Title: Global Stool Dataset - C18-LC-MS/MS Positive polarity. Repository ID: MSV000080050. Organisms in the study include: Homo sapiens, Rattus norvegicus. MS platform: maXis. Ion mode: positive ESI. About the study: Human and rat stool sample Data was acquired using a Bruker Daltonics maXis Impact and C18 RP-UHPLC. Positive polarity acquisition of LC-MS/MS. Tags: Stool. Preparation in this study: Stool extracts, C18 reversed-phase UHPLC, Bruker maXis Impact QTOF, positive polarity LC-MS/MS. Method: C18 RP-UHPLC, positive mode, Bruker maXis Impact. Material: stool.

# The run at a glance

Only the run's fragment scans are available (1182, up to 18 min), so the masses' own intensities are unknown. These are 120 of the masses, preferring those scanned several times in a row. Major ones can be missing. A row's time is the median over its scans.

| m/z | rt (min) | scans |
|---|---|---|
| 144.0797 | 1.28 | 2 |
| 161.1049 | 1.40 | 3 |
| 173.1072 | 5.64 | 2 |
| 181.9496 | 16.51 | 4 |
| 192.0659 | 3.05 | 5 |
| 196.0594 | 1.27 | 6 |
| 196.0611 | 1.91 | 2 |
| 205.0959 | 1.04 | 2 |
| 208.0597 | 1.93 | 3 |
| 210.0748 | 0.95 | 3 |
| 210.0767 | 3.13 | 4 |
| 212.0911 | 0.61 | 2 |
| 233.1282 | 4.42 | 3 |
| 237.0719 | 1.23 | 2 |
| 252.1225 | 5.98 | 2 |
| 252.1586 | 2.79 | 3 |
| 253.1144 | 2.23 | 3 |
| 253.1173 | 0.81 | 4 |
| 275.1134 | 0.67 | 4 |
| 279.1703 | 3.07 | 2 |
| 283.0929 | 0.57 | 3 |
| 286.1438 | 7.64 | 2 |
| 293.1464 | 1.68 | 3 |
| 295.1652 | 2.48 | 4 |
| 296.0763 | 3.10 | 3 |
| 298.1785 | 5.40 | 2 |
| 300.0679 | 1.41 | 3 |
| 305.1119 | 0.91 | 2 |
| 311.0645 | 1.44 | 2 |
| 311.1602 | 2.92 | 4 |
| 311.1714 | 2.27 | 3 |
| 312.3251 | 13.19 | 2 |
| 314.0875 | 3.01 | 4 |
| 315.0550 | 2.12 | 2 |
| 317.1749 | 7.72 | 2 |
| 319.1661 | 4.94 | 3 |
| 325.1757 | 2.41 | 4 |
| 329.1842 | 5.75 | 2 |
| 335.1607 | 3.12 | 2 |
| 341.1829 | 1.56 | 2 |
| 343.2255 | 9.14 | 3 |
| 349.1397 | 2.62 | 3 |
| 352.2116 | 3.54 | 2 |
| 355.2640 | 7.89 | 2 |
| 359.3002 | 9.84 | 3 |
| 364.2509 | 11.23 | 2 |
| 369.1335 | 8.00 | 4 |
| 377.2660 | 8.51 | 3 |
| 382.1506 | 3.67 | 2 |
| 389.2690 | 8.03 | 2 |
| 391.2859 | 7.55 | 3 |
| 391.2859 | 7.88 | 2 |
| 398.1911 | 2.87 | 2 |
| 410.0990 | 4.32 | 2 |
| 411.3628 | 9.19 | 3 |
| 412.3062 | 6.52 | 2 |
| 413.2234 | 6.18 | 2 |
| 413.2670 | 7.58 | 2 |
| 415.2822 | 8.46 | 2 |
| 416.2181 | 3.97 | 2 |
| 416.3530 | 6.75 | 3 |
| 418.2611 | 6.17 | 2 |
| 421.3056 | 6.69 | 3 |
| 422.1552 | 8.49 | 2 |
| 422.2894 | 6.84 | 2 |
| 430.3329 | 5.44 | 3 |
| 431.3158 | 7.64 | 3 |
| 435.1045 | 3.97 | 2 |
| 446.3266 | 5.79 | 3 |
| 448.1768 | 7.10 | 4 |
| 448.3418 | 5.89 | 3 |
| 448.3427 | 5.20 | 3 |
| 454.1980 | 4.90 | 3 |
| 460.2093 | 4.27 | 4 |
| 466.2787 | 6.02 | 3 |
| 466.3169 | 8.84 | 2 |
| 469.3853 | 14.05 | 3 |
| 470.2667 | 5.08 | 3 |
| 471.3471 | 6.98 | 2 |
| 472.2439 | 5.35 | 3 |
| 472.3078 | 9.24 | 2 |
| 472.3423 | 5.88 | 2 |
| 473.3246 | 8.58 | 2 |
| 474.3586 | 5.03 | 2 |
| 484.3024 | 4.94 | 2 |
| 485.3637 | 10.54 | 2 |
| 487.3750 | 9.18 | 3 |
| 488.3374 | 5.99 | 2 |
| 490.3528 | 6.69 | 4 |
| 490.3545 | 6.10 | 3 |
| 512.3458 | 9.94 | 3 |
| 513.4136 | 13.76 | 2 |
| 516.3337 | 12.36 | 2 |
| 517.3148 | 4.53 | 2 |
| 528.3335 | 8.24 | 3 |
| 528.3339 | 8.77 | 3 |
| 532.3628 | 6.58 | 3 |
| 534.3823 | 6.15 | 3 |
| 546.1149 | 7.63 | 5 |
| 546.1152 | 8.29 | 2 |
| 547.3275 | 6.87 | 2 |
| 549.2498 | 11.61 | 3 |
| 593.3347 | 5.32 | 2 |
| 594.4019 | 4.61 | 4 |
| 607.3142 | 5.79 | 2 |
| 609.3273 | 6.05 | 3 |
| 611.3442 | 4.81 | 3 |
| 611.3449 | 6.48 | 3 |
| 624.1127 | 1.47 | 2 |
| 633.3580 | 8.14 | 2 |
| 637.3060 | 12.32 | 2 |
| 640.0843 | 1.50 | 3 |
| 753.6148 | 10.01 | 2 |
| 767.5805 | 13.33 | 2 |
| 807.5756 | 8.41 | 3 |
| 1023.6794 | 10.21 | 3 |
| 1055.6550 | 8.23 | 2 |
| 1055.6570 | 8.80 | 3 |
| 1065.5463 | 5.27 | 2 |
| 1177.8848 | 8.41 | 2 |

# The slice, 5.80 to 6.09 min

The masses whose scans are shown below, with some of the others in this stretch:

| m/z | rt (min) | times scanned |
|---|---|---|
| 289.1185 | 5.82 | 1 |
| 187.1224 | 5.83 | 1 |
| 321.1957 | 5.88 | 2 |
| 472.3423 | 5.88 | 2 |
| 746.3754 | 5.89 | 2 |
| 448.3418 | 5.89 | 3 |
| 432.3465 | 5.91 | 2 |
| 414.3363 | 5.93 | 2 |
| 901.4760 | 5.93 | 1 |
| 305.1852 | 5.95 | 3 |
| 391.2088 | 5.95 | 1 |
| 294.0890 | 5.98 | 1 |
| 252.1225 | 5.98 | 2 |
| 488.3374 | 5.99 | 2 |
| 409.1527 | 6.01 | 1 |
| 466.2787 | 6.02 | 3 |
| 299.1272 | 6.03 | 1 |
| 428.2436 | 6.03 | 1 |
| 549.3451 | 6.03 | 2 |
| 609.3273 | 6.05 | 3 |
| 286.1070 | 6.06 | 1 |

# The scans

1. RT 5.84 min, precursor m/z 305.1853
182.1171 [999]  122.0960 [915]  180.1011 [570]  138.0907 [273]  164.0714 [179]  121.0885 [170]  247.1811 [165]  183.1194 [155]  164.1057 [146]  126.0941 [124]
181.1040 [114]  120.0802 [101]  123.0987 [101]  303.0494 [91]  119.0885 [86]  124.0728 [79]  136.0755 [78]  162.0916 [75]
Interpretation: Formula candidates: C17H25N2O3+ 0.53. Top candidate: [M+H]+ of C17H24N2O3. If C17H25N2O3+: fragments: 247.1811 C15H23N2O+, 182.1171 C10H16NO2+, 180.1011 C10H14NO2+, 164.1057 C10H14NO+, 164.0714 C9H10NO2+, 162.0916 C10H12NO+, 138.0907 C8H12NO+, 136.0755 C8H10NO+, 122.0960 C8H12N+, 120.0802 C8H10N+.

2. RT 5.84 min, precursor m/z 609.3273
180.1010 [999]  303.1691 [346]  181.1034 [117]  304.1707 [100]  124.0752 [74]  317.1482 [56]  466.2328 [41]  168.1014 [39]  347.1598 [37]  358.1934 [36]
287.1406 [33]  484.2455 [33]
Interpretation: C33H45N4O7+; most likely C33H44N4O7 as [M+H]+. No structure assigned.
Assigned peaks:
124.0752 C7H10NO+
180.1010 C10H14NO2+
303.1691 C17H23N2O3+
317.1482 C17H21N2O4+

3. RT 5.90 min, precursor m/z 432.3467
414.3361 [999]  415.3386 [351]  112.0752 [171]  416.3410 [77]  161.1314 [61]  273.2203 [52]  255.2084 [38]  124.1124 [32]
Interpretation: [M+H]+ of C27H45NO3; a weak lead is CC1CNC2C(C)C3C(CC4C5CCC6CC(O)CCC6(C)C5CCC43C)OC2(O)C1 or something close to it.
Chance of each structure for C27H45NO3 [M+H]+:
CC1CNC2C(C)C3C(CC4C5CCC6CC(O)CCC6(C)C5CCC43C)OC2(O)C1 (0.35)
CC1CNC2(CC1O)OC1CC3C4CCC5CC(O)CCC5(C)C4CCC3(C)C1C2C (0.06)
Peimine, CC1CCC2N(C1)CC1C3CC4C(CC(O)C5CC(O)CCC54C)C3CCC1C2(C)O (0.03)
not listed (0.56)
Assigned peaks:
112.0752 C6H10NO+
161.1314 C12H17+
273.2203 C19H29O+
414.3361 C27H44NO2+

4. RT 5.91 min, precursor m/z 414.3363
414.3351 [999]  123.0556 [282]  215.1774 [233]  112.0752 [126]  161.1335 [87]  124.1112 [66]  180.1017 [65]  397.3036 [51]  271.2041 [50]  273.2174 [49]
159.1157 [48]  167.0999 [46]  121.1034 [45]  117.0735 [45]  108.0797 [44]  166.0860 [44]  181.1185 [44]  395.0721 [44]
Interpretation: Best ion formula, uncertain: C27H44NO2+.

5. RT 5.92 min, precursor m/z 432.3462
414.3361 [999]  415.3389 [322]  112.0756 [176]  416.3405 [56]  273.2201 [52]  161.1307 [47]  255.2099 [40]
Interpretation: [M+H]+ of C27H45NO3; a weak lead is CC1CNC2C(C)C3C(CC4C5CCC6CC(O)CCC6(C)C5CCC43C)OC2(O)C1 or something close to it.
Chance of each structure for C27H45NO3 [M+H]+:
CC1CNC2C(C)C3C(CC4C5CCC6CC(O)CCC6(C)C5CCC43C)OC2(O)C1 (0.35)
CC1CNC2(CC1O)OC1CC3C4CCC5CC(O)CCC5(C)C4CCC3(C)C1C2C (0.06)
Peimine, CC1CCC2N(C1)CC1C3CC4C(CC(O)C5CC(O)CCC54C)C3CCC1C2(C)O (0.03)
not listed (0.56)
Assigned peaks:
112.0756 C6H10NO+
273.2201 C19H29O+
414.3361 C27H44NO2+

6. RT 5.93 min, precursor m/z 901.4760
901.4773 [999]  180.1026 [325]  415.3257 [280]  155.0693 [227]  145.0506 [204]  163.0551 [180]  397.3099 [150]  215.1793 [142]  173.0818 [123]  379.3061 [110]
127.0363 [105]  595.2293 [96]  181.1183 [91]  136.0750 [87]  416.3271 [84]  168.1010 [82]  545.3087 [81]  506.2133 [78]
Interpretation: Best ion formula, uncertain: C45H73O18+.

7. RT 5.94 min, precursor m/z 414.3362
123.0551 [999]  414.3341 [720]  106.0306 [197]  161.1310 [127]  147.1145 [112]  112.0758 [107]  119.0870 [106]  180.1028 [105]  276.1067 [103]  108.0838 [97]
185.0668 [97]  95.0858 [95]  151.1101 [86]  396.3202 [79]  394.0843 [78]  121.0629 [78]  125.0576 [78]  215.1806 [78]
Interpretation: Best ion formula, uncertain: C27H44NO2+. Much of the strong signal is not assigned to this ion.

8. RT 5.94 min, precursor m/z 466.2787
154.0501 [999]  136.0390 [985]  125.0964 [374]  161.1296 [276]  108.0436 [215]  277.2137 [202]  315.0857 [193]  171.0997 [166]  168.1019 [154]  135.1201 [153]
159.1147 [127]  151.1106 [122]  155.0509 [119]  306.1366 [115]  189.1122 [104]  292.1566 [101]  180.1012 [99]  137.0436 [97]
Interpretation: C25H40NO7+; most likely C25H39NO7 as [M+H]+. No structure assigned. This scan alone may not settle the call.
Assigned peaks:
108.0436 C6H6NO+
125.0964 C8H13O+
136.0390 C7H6NO2+
151.1106 C10H15O+
154.0501 C7H8NO3+
168.1019 C9H14NO2+
180.1012 C10H14NO2+
189.1122 C9H17O4+
277.2137 C18H29O2+

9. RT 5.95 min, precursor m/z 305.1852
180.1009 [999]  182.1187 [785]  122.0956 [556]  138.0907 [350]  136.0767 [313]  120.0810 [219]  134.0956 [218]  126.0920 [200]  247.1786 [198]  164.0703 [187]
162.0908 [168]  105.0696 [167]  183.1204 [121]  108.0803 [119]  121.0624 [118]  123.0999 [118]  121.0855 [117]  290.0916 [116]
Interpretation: Fragments with one fitting formula: 136.0767 C8H10NO+, 126.0920 C7H12NO+, 121.0855 C5H13O3+, 120.0810 C8H10N+, 108.0803 C7H10N+, 105.0696 C8H9+. Often a marker: 136.0767 (tyrosine immonium), 120.0810 (phenylalanine immonium); isomers are possible.

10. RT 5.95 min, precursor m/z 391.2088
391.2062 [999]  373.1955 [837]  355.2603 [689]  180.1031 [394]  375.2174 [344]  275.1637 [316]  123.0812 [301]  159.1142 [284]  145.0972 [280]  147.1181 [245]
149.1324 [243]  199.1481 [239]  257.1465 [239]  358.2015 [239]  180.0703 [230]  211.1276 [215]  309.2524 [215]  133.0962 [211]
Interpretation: Best ion formula, uncertain: C20H32NaO6+.

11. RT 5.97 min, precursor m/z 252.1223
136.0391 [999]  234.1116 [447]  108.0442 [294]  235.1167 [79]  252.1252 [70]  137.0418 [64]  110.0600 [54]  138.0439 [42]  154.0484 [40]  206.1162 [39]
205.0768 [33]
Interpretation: C13H18NO4+; most likely C13H17NO4 as [M+H]+. No structure assigned.
Chance of each structure for C13H17NO4 [M+H]+:
2-hydroxy-5-(3-methylpentanoylamino)benzoic acid, CCC(C)CC(=O)Nc1ccc(O)c(C(=O)O)c1 (0.18)
5-(hexanoylamino)-2-hydroxybenzoic acid, CCCCCC(=O)Nc1ccc(O)c(C(=O)O)c1 (0.14)
not listed (0.68)
Assigned peaks:
108.0442 C6H6NO+
110.0600 C6H8NO+
136.0391 C7H6NO2+
154.0484 C7H8NO3+
234.1116 C13H16NO3+
252.1252 C13H18NO4+ (precursor)

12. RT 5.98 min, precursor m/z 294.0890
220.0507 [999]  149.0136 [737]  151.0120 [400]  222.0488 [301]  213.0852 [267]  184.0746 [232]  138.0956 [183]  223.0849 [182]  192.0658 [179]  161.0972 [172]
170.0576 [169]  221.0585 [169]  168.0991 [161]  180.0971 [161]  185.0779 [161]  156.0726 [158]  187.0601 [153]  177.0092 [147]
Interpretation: Unassigned.

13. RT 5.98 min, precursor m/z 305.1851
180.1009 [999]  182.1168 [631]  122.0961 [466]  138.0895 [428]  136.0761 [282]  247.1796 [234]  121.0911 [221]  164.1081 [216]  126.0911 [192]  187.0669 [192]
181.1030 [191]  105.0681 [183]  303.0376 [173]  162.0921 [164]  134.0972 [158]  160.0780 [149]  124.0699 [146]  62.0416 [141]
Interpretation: Fragments with one fitting formula: 136.0761 C8H10NO+, 134.0972 C9H12N+, 122.0961 C8H12N+. Often a marker: 136.0761 (tyrosine immonium); isomers are possible. Formula candidates: C17H25N2O3+ 0.15.

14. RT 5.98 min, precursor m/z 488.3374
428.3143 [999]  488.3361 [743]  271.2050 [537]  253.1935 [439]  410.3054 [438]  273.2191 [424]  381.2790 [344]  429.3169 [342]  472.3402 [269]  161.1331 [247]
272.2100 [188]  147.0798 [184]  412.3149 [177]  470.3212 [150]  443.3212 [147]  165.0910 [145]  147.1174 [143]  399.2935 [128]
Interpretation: C29H46NO5+; most likely C29H45NO5 as [M+H]+. No structure assigned.
Assigned peaks:
147.0798 C10H11O+
147.1174 C11H15+
161.1331 C12H17+
165.0910 C10H13O2+
253.1935 C19H25+
271.2050 C19H27O+
273.2191 C19H29O+
381.2790 C26H37O2+
410.3054 C27H40NO2+
428.3143 C27H42NO3+
488.3361 C29H46NO5+ (precursor)

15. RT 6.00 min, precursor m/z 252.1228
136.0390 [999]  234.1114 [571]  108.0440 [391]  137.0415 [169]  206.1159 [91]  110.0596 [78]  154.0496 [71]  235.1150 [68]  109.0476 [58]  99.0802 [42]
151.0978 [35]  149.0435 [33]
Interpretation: C13H18NO4+; most likely C13H17NO4 as [M+H]+. No structure assigned.
Chance of each structure for C13H17NO4 [M+H]+:
2-hydroxy-5-(3-methylpentanoylamino)benzoic acid, CCC(C)CC(=O)Nc1ccc(O)c(C(=O)O)c1 (0.18)
5-(hexanoylamino)-2-hydroxybenzoic acid, CCCCCC(=O)Nc1ccc(O)c(C(=O)O)c1 (0.14)
not listed (0.68)
Assigned peaks:
99.0802 C6H11O+
108.0440 C6H6NO+
110.0596 C6H8NO+
136.0390 C7H6NO2+
154.0496 C7H8NO3+
206.1159 C12H16NO2+
234.1114 C13H16NO3+

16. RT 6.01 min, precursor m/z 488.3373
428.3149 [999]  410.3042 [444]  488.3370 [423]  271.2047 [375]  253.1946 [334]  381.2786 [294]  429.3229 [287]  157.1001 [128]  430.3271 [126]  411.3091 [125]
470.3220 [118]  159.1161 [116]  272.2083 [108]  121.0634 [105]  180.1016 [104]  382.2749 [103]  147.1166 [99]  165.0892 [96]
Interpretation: C29H46NO5+; most likely C29H45NO5 as [M+H]+. No structure assigned. Class: Steroids and steroid derivatives.
Assigned peaks:
121.0634 C8H9O+
147.1166 C11H15+
157.1001 C12H13+
159.1161 C12H15+
180.1016 C10H14NO2+
253.1946 C19H25+
271.2047 C19H27O+
381.2786 C26H37O2+
382.2749 C25H36NO2+
410.3042 C27H40NO2+
428.3149 C27H42NO3+
470.3220 C29H44NO4+
488.3370 C29H46NO5+ (precursor)

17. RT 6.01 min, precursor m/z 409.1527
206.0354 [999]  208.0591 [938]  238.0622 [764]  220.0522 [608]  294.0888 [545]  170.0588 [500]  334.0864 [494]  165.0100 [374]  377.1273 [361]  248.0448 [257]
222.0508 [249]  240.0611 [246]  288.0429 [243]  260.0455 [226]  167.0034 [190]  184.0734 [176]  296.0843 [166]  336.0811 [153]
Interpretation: Formula C20H25ClN2O5, ion [M+H]+. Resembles amlodipine (C(C)OC(=O)C1=C(COCCN)NC(C)=C(C(=O)OC)C1c1ccccc1Cl) but not peak for peak; possibly an isomer. Could also be CCOC(O)=C1C(COCCN)=NC(C)=C(C(=O)OC)C1c1ccccc1Cl.
Assigned peaks:
165.0100 C9H6ClO+
206.0354 C11H9ClNO+
208.0591 C10H10NO4+
220.0522 C12H11ClNO+
222.0508 C8H13ClNO4+
238.0622 C12H13ClNO2+
240.0611 C8H15ClNO5+
260.0455 C14H11ClNO2+
294.0888 C15H17ClNO3+
296.0843 C18H15ClNO+
377.1273 C19H22ClN2O4+

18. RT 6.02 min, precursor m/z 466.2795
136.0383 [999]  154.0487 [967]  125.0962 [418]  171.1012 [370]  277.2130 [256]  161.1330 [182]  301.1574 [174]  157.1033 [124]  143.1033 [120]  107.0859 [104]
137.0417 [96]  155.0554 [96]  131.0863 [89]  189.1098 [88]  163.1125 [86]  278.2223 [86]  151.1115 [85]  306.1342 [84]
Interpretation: C25H40NO7+; most likely C25H39NO7 as [M+H]+. No structure assigned.
Assigned peaks:
107.0859 C8H11+
125.0962 C8H13O+
131.0863 C10H11+
136.0383 C7H6NO2+
151.1115 C10H15O+
154.0487 C7H8NO3+
155.0554 C4H11O6+
161.1330 C12H17+
163.1125 C11H15O+
171.1012 C9H15O3+
306.1342 C16H20NO5+

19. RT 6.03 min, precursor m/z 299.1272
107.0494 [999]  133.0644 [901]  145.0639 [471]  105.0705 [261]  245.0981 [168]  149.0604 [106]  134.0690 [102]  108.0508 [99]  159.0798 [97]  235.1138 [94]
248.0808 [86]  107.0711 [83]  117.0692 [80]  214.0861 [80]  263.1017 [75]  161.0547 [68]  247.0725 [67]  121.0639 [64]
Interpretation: C18H18O4, [M+H]+: Enterolactone or an isomer (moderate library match). c1c(O)cccc1CC1C(=O)OCC1Cc1cccc(O)c1.
Assigned peaks:
105.0705 C8H9+
107.0494 C7H7O+
121.0639 C8H9O+
133.0644 C9H9O+
145.0639 C10H9O+
149.0604 C9H9O2+
159.0798 C11H11O+

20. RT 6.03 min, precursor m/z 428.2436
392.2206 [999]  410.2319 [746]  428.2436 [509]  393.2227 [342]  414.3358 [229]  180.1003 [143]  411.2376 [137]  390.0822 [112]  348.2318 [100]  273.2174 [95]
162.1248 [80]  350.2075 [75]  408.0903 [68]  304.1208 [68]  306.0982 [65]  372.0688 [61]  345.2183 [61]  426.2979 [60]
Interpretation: The ion is C25H34NO5+.
Chance of each structure for C25H33NO5 [M+H]+:
Cytochalasin Z11, C=C1C(C)C2C(Cc3ccccc3)NC(=O)C2(O)C(C=CCC(C)C(=O)C(C)O)C1O (0.18)
Cytochalasin Z15E, CC(=O)C(O)C(C)CC=CC1C2OC2(C)C(C)C2C(Cc3ccccc3)NC(=O)C12O (0.03)
not listed (0.79)
Assigned peaks:
180.1003 C10H14NO2+
348.2318 C24H30NO+
392.2206 C25H30NO3+
410.2319 C25H32NO4+
428.2436 C25H34NO5+ (precursor)

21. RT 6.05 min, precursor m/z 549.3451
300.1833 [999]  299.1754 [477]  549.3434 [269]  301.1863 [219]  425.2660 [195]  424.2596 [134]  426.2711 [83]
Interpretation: C32H45N4O4+; most likely C32H44N4O4 as [M+H]+. No structure assigned. This scan alone may not settle the call.
Assigned peaks:
299.1754 C18H23N2O2+
425.2660 C27H37O4+
549.3434 C32H45N4O4+ (precursor)

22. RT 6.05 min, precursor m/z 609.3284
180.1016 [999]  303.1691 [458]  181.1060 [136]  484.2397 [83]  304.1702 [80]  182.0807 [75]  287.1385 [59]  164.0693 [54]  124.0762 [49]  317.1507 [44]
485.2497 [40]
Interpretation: C33H45N4O7+; most likely C33H44N4O7 as [M+H]+. No structure assigned. Class: Tetrapyrroles and derivatives.
Assigned peaks:
124.0762 C7H10NO+
164.0693 C9H10NO2+
180.1016 C10H14NO2+
182.0807 C9H12NO3+
287.1385 C16H19N2O3+
303.1691 C17H23N2O3+
484.2397 C26H34N3O6+

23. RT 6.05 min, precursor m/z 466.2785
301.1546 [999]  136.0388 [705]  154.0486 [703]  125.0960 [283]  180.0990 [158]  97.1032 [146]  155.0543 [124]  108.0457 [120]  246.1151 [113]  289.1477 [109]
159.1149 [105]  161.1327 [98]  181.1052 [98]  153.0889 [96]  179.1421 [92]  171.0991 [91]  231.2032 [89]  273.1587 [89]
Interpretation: C25H40NO7+; most likely C25H39NO7 as [M+H]+. No structure assigned. This scan alone may not settle the call.
Assigned peaks:
125.0960 C8H13O+
136.0388 C7H6NO2+
154.0486 C7H8NO3+
161.1327 C12H17+
179.1421 C12H19O+
181.1052 C7H17O5+

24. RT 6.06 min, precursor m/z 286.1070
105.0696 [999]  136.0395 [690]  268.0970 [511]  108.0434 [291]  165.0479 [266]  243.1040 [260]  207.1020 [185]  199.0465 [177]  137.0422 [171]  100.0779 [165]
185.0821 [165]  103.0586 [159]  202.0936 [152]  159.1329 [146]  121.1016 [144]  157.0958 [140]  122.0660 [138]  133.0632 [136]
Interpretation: C16H16NO4+; most likely C16H15NO4 as [M+H]+. No structure assigned.

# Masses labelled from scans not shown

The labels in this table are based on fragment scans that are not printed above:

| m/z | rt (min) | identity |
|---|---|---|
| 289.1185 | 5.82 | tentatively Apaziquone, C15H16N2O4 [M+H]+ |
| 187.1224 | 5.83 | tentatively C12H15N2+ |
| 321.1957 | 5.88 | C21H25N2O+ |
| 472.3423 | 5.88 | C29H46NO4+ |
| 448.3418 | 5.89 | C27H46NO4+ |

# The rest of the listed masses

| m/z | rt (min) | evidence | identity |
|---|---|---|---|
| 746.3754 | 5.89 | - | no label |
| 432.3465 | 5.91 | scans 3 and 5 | tentatively CC1CNC2C(C)C3C(CC4C5CCC6CC(O)CCC6(C)C5CCC43C)OC2(O)C1 or an isomer, C27H45NO3 [M+H]+ |
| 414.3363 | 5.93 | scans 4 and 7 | tentatively C27H44NO2+ |
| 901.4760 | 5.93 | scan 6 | tentatively C45H73O18+ |
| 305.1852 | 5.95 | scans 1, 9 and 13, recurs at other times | no label (perhaps background, or a peak's tail) |
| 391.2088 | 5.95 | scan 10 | tentatively C20H32NaO6+ |
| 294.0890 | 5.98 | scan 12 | no label |
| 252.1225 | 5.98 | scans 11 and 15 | probably C13H17NO4 [M+H]+ |
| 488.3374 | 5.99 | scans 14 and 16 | probably C29H45NO5 [M+H]+ |
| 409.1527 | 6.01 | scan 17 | tentatively amlodipine or an isomer, C20H25ClN2O5 [M+H]+ |
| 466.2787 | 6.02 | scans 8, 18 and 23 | probably C25H39NO7 [M+H]+ |
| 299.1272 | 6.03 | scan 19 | tentatively Enterolactone or an isomer, C18H18O4 [M+H]+ |
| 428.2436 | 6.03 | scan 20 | C25H34NO5+ |
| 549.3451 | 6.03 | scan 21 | probably C32H44N4O4 [M+H]+ |
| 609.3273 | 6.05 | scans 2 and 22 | probably C33H44N4O7 [M+H]+ |
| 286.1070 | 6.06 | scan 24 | probably C16H15NO4 [M+H]+ |